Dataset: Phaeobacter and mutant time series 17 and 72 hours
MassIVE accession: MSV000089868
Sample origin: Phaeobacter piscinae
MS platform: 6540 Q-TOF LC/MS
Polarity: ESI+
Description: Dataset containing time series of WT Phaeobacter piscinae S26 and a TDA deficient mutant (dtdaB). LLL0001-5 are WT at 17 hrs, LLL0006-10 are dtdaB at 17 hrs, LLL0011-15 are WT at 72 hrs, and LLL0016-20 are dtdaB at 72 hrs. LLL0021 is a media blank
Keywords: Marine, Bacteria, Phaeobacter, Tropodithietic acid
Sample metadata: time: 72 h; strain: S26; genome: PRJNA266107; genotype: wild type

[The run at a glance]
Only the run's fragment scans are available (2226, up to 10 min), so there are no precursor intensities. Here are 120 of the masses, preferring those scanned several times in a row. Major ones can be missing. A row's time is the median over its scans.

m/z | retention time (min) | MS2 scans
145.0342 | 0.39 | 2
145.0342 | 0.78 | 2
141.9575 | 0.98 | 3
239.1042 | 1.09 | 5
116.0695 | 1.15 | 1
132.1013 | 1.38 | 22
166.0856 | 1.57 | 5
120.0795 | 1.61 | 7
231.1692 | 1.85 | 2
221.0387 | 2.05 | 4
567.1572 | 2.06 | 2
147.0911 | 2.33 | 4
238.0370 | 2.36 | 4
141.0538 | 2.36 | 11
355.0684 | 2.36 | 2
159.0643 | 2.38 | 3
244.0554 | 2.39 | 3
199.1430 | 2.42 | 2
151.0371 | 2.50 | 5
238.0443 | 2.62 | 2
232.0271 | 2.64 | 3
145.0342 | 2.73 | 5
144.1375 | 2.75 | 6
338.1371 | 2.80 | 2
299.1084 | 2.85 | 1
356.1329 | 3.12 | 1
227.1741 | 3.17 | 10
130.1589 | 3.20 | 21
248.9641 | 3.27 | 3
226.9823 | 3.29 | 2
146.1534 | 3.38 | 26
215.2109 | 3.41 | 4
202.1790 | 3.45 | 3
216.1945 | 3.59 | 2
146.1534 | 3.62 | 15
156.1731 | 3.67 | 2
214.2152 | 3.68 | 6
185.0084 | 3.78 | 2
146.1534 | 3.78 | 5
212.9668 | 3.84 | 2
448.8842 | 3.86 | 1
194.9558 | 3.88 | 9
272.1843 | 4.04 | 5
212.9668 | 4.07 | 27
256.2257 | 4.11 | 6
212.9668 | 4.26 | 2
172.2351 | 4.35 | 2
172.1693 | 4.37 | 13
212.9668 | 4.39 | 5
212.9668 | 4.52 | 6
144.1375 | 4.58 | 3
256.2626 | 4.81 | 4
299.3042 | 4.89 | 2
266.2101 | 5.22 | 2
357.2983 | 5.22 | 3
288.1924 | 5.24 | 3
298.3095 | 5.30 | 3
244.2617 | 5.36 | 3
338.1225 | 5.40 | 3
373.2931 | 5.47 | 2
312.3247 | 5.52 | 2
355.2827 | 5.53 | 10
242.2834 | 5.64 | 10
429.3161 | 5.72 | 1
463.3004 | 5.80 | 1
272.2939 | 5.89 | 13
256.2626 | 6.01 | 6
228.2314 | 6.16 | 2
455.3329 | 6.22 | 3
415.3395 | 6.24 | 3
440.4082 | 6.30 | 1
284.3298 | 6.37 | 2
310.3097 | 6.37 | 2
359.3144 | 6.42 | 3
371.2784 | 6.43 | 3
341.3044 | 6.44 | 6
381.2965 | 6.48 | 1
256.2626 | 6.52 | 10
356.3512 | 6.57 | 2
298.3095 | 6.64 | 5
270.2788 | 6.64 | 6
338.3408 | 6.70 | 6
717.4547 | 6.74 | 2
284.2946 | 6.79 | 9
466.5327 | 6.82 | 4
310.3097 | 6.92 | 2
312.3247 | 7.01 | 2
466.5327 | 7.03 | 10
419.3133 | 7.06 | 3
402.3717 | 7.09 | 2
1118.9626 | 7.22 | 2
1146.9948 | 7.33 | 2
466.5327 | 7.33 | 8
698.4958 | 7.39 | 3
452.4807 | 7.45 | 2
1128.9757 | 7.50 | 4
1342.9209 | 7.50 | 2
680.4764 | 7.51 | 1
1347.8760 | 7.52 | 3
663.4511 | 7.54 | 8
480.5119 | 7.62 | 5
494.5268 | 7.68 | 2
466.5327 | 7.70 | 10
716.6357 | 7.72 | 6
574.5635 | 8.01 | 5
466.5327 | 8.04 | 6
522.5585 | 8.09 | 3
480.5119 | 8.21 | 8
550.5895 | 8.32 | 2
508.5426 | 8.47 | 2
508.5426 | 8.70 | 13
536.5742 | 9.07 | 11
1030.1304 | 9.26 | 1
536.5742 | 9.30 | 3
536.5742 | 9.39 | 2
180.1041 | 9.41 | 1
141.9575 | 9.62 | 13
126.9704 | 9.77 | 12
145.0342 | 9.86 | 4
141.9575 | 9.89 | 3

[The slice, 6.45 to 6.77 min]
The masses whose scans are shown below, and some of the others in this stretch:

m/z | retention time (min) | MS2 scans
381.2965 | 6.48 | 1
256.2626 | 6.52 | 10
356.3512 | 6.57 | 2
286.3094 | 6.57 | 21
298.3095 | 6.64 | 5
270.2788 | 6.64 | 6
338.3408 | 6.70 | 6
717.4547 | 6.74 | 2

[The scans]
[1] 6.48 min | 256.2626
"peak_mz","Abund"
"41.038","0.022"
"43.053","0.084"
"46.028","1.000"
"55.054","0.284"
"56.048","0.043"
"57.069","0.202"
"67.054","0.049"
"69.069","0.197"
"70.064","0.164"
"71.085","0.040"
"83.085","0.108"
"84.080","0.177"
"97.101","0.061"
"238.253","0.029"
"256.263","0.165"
Ion C16H34NO+, likely [M+H]+ of C16H33NO; structure open. Confidence 0.95.
Possible structures for C16H33NO [M+H]+ (probability): N-hexadecylidenehydroxylamine, CCCCCCCCCCCCCCCC=NO, p=6% | N-pentadecylmethanimine oxide, C=[N+]([O-])CCCCCCCCCCCCCCC, p=5% | something else, p=89%
Assigned peaks: 43.053 C3H7+ | 46.028 CH4NO+ | 55.054 C4H7+ | 57.069 C4H9+ (C12H25NO lost) | 67.054 C5H7+ | 69.069 C5H9+ (C11H25NO lost) | 70.064 C4H8N+ (C12H26O lost) | 71.085 C5H11+ (C11H23NO lost) | 83.085 C6H11+ (C10H23NO lost) | 84.080 C5H10N+ (C11H24O lost) | 97.101 C7H13+ (C9H21NO lost) | 256.263 C16H34NO+ precursor

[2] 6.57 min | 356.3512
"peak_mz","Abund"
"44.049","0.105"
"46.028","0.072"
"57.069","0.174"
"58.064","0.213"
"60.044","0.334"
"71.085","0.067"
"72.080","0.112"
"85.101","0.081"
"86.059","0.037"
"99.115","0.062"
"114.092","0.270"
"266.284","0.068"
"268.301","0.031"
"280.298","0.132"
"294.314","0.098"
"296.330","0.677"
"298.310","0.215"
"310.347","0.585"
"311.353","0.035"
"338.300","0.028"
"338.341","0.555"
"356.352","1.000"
Ion C22H46NO2+, likely [M+H]+ of C22H45NO2; structure open. Confidence 0.92.
Assigned peaks: 44.049 C2H6N+ | 46.028 CH4NO+ | 57.069 C4H9+ | 58.064 C3H8N+ | 60.044 C2H6NO+ | 71.085 C5H11+ | 72.080 C4H10N+ | 85.101 C6H13+ | 86.059 C4H8NO+ | 114.092 C6H12NO+ | 266.284 C18H36N+ (C4H10O2 lost) | 268.301 C18H38N+ (C4H8O2 lost) | 280.298 C19H38N+ (C3H8O2 lost) | 294.314 C20H40N+ (C2H6O2 lost) | 296.330 C20H42N+ (C2H4O2 lost) | 298.310 C19H40NO+ (C3H6O lost) | 310.347 C21H44N+ (CH2O2 lost) | 338.341 C22H44NO+ (H2O lost) | 356.352 C22H46NO2+ precursor

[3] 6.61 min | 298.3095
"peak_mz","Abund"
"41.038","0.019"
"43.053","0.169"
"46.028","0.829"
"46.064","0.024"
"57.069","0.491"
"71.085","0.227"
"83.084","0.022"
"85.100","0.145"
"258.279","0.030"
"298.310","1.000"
The ion is C19H40NO+. Confidence 1.00.
Assigned peaks: 43.053 C3H7+ | 46.028 CH4NO+ | 57.069 C4H9+ | 71.085 C5H11+ | 85.100 C6H13+ | 298.310 C19H40NO+ precursor

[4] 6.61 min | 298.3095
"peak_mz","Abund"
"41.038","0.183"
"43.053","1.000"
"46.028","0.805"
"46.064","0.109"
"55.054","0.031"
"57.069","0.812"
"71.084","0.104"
The ion is C19H40NO+. Confidence 1.00.
Assigned peaks: 41.038 C3H5+ | 43.053 C3H7+ | 46.028 CH4NO+ | 46.064 C2H8N+ | 57.069 C4H9+ | 71.084 C5H11+

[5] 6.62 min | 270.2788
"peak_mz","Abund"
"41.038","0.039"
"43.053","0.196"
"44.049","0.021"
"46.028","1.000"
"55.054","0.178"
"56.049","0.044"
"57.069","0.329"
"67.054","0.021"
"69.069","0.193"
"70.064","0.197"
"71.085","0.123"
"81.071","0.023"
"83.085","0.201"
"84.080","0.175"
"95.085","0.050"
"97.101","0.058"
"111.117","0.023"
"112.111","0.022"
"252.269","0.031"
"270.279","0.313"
Ion C17H36NO+, likely [M+H]+ of C17H35NO; structure open. Confidence 0.95.
Assigned peaks: 43.053 C3H7+ | 46.028 CH4NO+ | 55.054 C4H7+ | 56.049 C3H6N+ | 57.069 C4H9+ | 69.069 C5H9+ | 70.064 C4H8N+ | 71.085 C5H11+ (C12H25NO lost) | 83.085 C6H11+ (C11H25NO lost) | 84.080 C5H10N+ (C12H26O lost) | 95.085 C7H11+ | 97.101 C7H13+ (C10H23NO lost) | 270.279 C17H36NO+ precursor

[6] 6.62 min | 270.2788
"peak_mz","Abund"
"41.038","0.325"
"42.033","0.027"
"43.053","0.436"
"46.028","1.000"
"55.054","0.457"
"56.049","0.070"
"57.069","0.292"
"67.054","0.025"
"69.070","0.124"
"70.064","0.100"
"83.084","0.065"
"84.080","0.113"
Ion C17H36NO+, likely [M+H]+ of C17H35NO; structure open. Confidence 0.95.
Assigned peaks: 41.038 C3H5+ | 43.053 C3H7+ | 46.028 CH4NO+ | 55.054 C4H7+ | 56.049 C3H6N+ | 57.069 C4H9+ | 69.070 C5H9+ | 70.064 C4H8N+ | 84.080 C5H10N+ (C12H26O lost)

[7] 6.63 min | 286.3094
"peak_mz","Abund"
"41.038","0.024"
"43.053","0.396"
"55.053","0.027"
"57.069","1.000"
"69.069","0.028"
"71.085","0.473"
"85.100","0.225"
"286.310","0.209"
The ion is C18H40NO+. Confidence 1.00.
Assigned peaks: 43.053 C3H7+ | 57.069 C4H9+ | 71.085 C5H11+ | 85.100 C6H13+ | 286.310 C18H40NO+ precursor

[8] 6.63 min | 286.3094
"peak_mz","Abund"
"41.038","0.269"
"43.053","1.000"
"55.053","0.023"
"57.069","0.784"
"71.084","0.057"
The ion is C18H40NO+. Confidence 0.93.
Assigned peaks: 41.038 C3H5+ | 43.053 C3H7+ | 57.069 C4H9+

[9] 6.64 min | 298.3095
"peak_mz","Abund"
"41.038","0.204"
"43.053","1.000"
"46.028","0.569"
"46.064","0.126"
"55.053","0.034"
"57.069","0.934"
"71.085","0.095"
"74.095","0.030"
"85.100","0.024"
Ion C19H40NO+, likely [M+H]+ of C19H39NO; structure open. Confidence 0.98.
Possible structures for C19H39NO [M+H]+ (probability): N-octadecylformamide, CCCCCCCCCCCCCCCCCCNC=O, p=21% | something else, p=79%
Assigned peaks: 41.038 C3H5+ | 43.053 C3H7+ | 46.028 CH4NO+ | 57.069 C4H9+ | 71.085 C5H11+

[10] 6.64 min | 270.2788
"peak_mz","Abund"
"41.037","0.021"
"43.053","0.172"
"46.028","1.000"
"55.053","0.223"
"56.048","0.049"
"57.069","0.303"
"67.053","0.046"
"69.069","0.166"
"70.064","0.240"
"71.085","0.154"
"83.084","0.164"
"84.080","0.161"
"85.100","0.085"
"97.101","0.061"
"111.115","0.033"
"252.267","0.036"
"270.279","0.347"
Ion C17H36NO+, likely [M+H]+ of C17H35NO; structure open. Confidence 0.95.
Assigned peaks: 46.028 CH4NO+ | 55.053 C4H7+ | 57.069 C4H9+ | 67.053 C5H7+ | 69.069 C5H9+ | 70.064 C4H8N+ | 71.085 C5H11+ (C12H25NO lost) | 84.080 C5H10N+ (C12H26O lost) | 85.100 C6H13+ (C11H23NO lost) | 97.101 C7H13+ (C10H23NO lost) | 270.279 C17H36NO+ precursor

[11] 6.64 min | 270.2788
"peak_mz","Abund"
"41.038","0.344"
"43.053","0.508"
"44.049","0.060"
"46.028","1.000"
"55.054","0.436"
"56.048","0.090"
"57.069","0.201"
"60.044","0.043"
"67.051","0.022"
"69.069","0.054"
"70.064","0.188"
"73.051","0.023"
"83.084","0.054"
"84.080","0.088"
Ion C17H36NO+, likely [M+H]+ of C17H35NO; structure open. Confidence 0.95.
Assigned peaks: 41.038 C3H5+ | 43.053 C3H7+ | 44.049 C2H6N+ | 46.028 CH4NO+ | 55.054 C4H7+ | 57.069 C4H9+ | 60.044 C2H6NO+ | 69.069 C5H9+ | 70.064 C4H8N+ | 84.080 C5H10N+ (C12H26O lost)

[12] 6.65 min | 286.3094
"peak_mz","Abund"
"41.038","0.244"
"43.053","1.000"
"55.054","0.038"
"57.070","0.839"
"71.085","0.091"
The ion is C18H40NO+. Confidence 0.93.
Assigned peaks: 41.038 C3H5+ | 43.053 C3H7+ | 57.070 C4H9+ | 71.085 C5H11+

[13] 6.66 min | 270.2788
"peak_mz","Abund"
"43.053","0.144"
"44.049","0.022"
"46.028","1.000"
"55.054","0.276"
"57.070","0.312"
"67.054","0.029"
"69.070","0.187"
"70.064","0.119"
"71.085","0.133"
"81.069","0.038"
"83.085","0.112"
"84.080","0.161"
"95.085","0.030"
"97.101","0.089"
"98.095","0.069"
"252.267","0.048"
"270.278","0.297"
Ion C17H36NO+, likely [M+H]+ of C17H35NO; structure open. Confidence 0.95.
Assigned peaks: 43.053 C3H7+ | 46.028 CH4NO+ | 55.054 C4H7+ | 57.070 C4H9+ | 69.070 C5H9+ | 70.064 C4H8N+ | 71.085 C5H11+ (C12H25NO lost) | 83.085 C6H11+ (C11H25NO lost) | 84.080 C5H10N+ (C12H26O lost) | 97.101 C7H13+ (C10H23NO lost) | 252.267 C17H34N+ (H2O lost) | 270.278 C17H36NO+ precursor

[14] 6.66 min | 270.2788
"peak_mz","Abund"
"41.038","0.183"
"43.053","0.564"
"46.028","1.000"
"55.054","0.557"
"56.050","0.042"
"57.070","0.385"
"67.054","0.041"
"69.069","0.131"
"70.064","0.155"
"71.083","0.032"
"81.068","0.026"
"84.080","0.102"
Ion C17H36NO+, likely [M+H]+ of C17H35NO; structure open. Confidence 0.95.
Assigned peaks: 41.038 C3H5+ | 43.053 C3H7+ | 46.028 CH4NO+ | 55.054 C4H7+ | 56.050 C3H6N+ | 57.070 C4H9+ | 67.054 C5H7+ | 69.069 C5H9+ | 70.064 C4H8N+ | 84.080 C5H10N+ (C12H26O lost)

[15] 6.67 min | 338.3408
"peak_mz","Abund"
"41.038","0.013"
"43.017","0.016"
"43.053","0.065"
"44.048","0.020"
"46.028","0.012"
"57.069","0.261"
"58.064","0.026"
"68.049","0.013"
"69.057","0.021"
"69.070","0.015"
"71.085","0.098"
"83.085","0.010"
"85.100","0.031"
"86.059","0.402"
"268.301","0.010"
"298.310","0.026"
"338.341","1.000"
The ion is C22H44NO+. Confidence 0.99.
Assigned peaks: 43.053 C3H7+ | 44.048 C2H6N+ | 57.069 C4H9+ | 58.064 C3H8N+ | 71.085 C5H11+ | 85.100 C6H13+ | 86.059 C4H8NO+ | 298.310 C19H40NO+ (C3H4 lost) | 338.341 C22H44NO+ precursor

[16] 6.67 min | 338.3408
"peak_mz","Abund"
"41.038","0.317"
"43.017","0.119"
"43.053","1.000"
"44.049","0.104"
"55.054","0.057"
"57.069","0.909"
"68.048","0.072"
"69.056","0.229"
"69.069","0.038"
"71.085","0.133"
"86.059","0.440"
Ion C22H44NO+, likely [M+H]+ of C22H43NO; structure open. Confidence 0.75.
Assigned peaks: 41.038 C3H5+ | 43.017 C2H3O+ | 43.053 C3H7+ | 44.049 C2H6N+ | 55.054 C4H7+ | 57.069 C4H9+ | 68.048 C4H6N+ | 71.085 C5H11+ | 86.059 C4H8NO+

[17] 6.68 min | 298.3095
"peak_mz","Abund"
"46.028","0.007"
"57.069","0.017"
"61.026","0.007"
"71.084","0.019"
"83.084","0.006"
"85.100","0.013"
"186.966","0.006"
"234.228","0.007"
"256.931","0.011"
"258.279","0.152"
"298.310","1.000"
Ion C19H40NO+, likely [M+H]+ of C19H39NO; structure open. Confidence 0.96.
Possible structures for C19H39NO [M+H]+ (probability): N-octadecylformamide, CCCCCCCCCCCCCCCCCCNC=O, p=36% | something else, p=64%
Assigned peaks: 46.028 CH4NO+ | 57.069 C4H9+ | 71.084 C5H11+ | 85.100 C6H13+ | 258.279 C16H36NO+ (C3H4 lost) | 298.310 C19H40NO+ precursor

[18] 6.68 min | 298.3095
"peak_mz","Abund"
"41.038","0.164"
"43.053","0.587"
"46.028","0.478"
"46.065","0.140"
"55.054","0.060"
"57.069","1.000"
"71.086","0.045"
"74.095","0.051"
Ion C19H40NO+, likely [M+H]+ of C19H39NO; structure open. Confidence 0.98.
Possible structures for C19H39NO [M+H]+ (probability): N-octadecylformamide, CCCCCCCCCCCCCCCCCCNC=O, p=21% | something else, p=79%
Assigned peaks: 41.038 C3H5+ | 43.053 C3H7+ | 46.028 CH4NO+ | 46.065 C2H8N+ | 55.054 C4H7+ | 57.069 C4H9+ | 71.086 C5H11+ | 74.095 C4H12N+

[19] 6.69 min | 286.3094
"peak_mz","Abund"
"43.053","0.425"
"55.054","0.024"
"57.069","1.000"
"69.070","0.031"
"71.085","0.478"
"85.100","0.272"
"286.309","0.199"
The ion is C18H40NO+. Confidence 1.00.
Assigned peaks: 43.053 C3H7+ | 57.069 C4H9+ | 71.085 C5H11+ | 85.100 C6H13+ | 286.309 C18H40NO+ precursor

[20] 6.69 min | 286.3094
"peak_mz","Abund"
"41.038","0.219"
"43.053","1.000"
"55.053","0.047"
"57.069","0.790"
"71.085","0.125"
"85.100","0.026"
The ion is C18H40NO+. Confidence 0.93.
Assigned peaks: 41.038 C3H5+ | 43.053 C3H7+ | 55.053 C4H7+ | 57.069 C4H9+ | 71.085 C5H11+

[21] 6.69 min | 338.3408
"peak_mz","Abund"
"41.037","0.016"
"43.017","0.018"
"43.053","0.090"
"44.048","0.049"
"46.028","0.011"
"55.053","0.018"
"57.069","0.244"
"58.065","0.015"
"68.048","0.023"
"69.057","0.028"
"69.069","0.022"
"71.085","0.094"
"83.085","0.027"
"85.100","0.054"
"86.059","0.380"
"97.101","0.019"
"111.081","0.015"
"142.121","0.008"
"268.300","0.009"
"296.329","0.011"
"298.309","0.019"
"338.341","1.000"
The ion is C22H44NO+. Confidence 0.99.
Assigned peaks: 43.017 C2H3O+ | 55.053 C4H7+ | 57.069 C4H9+ | 69.069 C5H9+ | 71.085 C5H11+ | 83.085 C6H11+ | 86.059 C4H8NO+ | 97.101 C7H13+ | 298.309 C19H40NO+ (C3H4 lost) | 338.341 C22H44NO+ precursor

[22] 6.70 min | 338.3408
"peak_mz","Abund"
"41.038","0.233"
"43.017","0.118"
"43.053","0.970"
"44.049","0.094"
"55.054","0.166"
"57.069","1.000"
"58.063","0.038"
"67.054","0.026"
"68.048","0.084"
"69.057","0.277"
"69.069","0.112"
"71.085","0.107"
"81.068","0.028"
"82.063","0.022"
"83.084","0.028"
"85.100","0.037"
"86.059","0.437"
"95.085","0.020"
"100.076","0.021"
Ion C22H44NO+, likely [M+H]+ of C22H43NO; structure open. Confidence 0.75.
Assigned peaks: 41.038 C3H5+ | 43.017 C2H3O+ | 43.053 C3H7+ | 44.049 C2H6N+ | 55.054 C4H7+ | 57.069 C4H9+ | 69.069 C5H9+ | 71.085 C5H11+ | 86.059 C4H8NO+

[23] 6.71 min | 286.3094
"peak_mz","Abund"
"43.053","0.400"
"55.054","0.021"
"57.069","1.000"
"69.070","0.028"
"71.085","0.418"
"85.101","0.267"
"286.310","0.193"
The ion is C18H40NO+. Confidence 1.00.
Assigned peaks: 43.053 C3H7+ | 57.069 C4H9+ | 71.085 C5H11+ | 85.101 C6H13+ | 286.310 C18H40NO+ precursor

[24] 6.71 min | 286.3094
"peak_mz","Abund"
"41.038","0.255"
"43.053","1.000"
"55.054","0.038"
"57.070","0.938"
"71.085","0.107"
The ion is C18H40NO+. Confidence 0.93.
Assigned peaks: 41.038 C3H5+ | 43.053 C3H7+ | 57.070 C4H9+ | 71.085 C5H11+

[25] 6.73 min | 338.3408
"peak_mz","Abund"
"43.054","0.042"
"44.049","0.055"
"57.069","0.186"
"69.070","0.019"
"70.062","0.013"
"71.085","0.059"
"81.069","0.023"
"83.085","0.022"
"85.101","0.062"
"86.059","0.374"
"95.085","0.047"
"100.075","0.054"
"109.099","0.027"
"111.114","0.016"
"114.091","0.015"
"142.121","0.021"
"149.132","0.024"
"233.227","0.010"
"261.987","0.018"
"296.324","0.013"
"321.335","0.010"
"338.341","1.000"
Ion C22H44NO+, likely [M+H]+ of C22H43NO; structure open. Confidence 0.92.
Assigned peaks: 43.054 C3H7+ | 44.049 C2H6N+ | 57.069 C4H9+ | 69.070 C5H9+ | 71.085 C5H11+ | 81.069 C6H9+ | 83.085 C6H11+ | 85.101 C6H13+ | 86.059 C4H8NO+ | 95.085 C7H11+ | 100.075 C5H10NO+ | 114.091 C6H12NO+ | 142.121 C8H16NO+ (C14H28 lost) | 149.132 C11H17+ | 338.341 C22H44NO+ precursor

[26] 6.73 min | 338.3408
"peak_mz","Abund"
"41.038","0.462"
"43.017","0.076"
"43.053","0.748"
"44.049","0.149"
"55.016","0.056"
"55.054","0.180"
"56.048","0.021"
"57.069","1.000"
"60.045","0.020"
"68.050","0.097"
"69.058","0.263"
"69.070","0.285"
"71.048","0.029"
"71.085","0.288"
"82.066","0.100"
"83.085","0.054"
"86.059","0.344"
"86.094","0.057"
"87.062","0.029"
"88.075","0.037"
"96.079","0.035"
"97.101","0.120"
Ion C22H44NO+, likely [M+H]+ of C22H43NO; structure open. Confidence 0.92.
Assigned peaks: 41.038 C3H5+ | 43.017 C2H3O+ | 43.053 C3H7+ | 44.049 C2H6N+ | 55.054 C4H7+ | 57.069 C4H9+ | 68.050 C4H6N+ | 69.070 C5H9+ | 71.085 C5H11+ | 82.066 C5H8N+ | 83.085 C6H11+ | 86.059 C4H8NO+ | 97.101 C7H13+

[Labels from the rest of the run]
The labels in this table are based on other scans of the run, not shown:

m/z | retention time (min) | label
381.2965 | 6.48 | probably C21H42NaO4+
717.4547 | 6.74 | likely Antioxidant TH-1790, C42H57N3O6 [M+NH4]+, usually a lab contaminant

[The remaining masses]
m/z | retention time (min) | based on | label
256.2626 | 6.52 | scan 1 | probably C16H33NO [M+H]+
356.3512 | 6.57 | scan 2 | probably C22H45NO2 [M+H]+
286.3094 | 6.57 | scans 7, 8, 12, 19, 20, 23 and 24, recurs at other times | C18H40NO+ (perhaps background, or a peak's tail)
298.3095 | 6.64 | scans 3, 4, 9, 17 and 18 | probably C19H39NO [M+H]+
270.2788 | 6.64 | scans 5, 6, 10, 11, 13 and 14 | probably C17H35NO [M+H]+
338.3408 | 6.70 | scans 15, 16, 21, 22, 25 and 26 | probably C22H43NO [M+H]+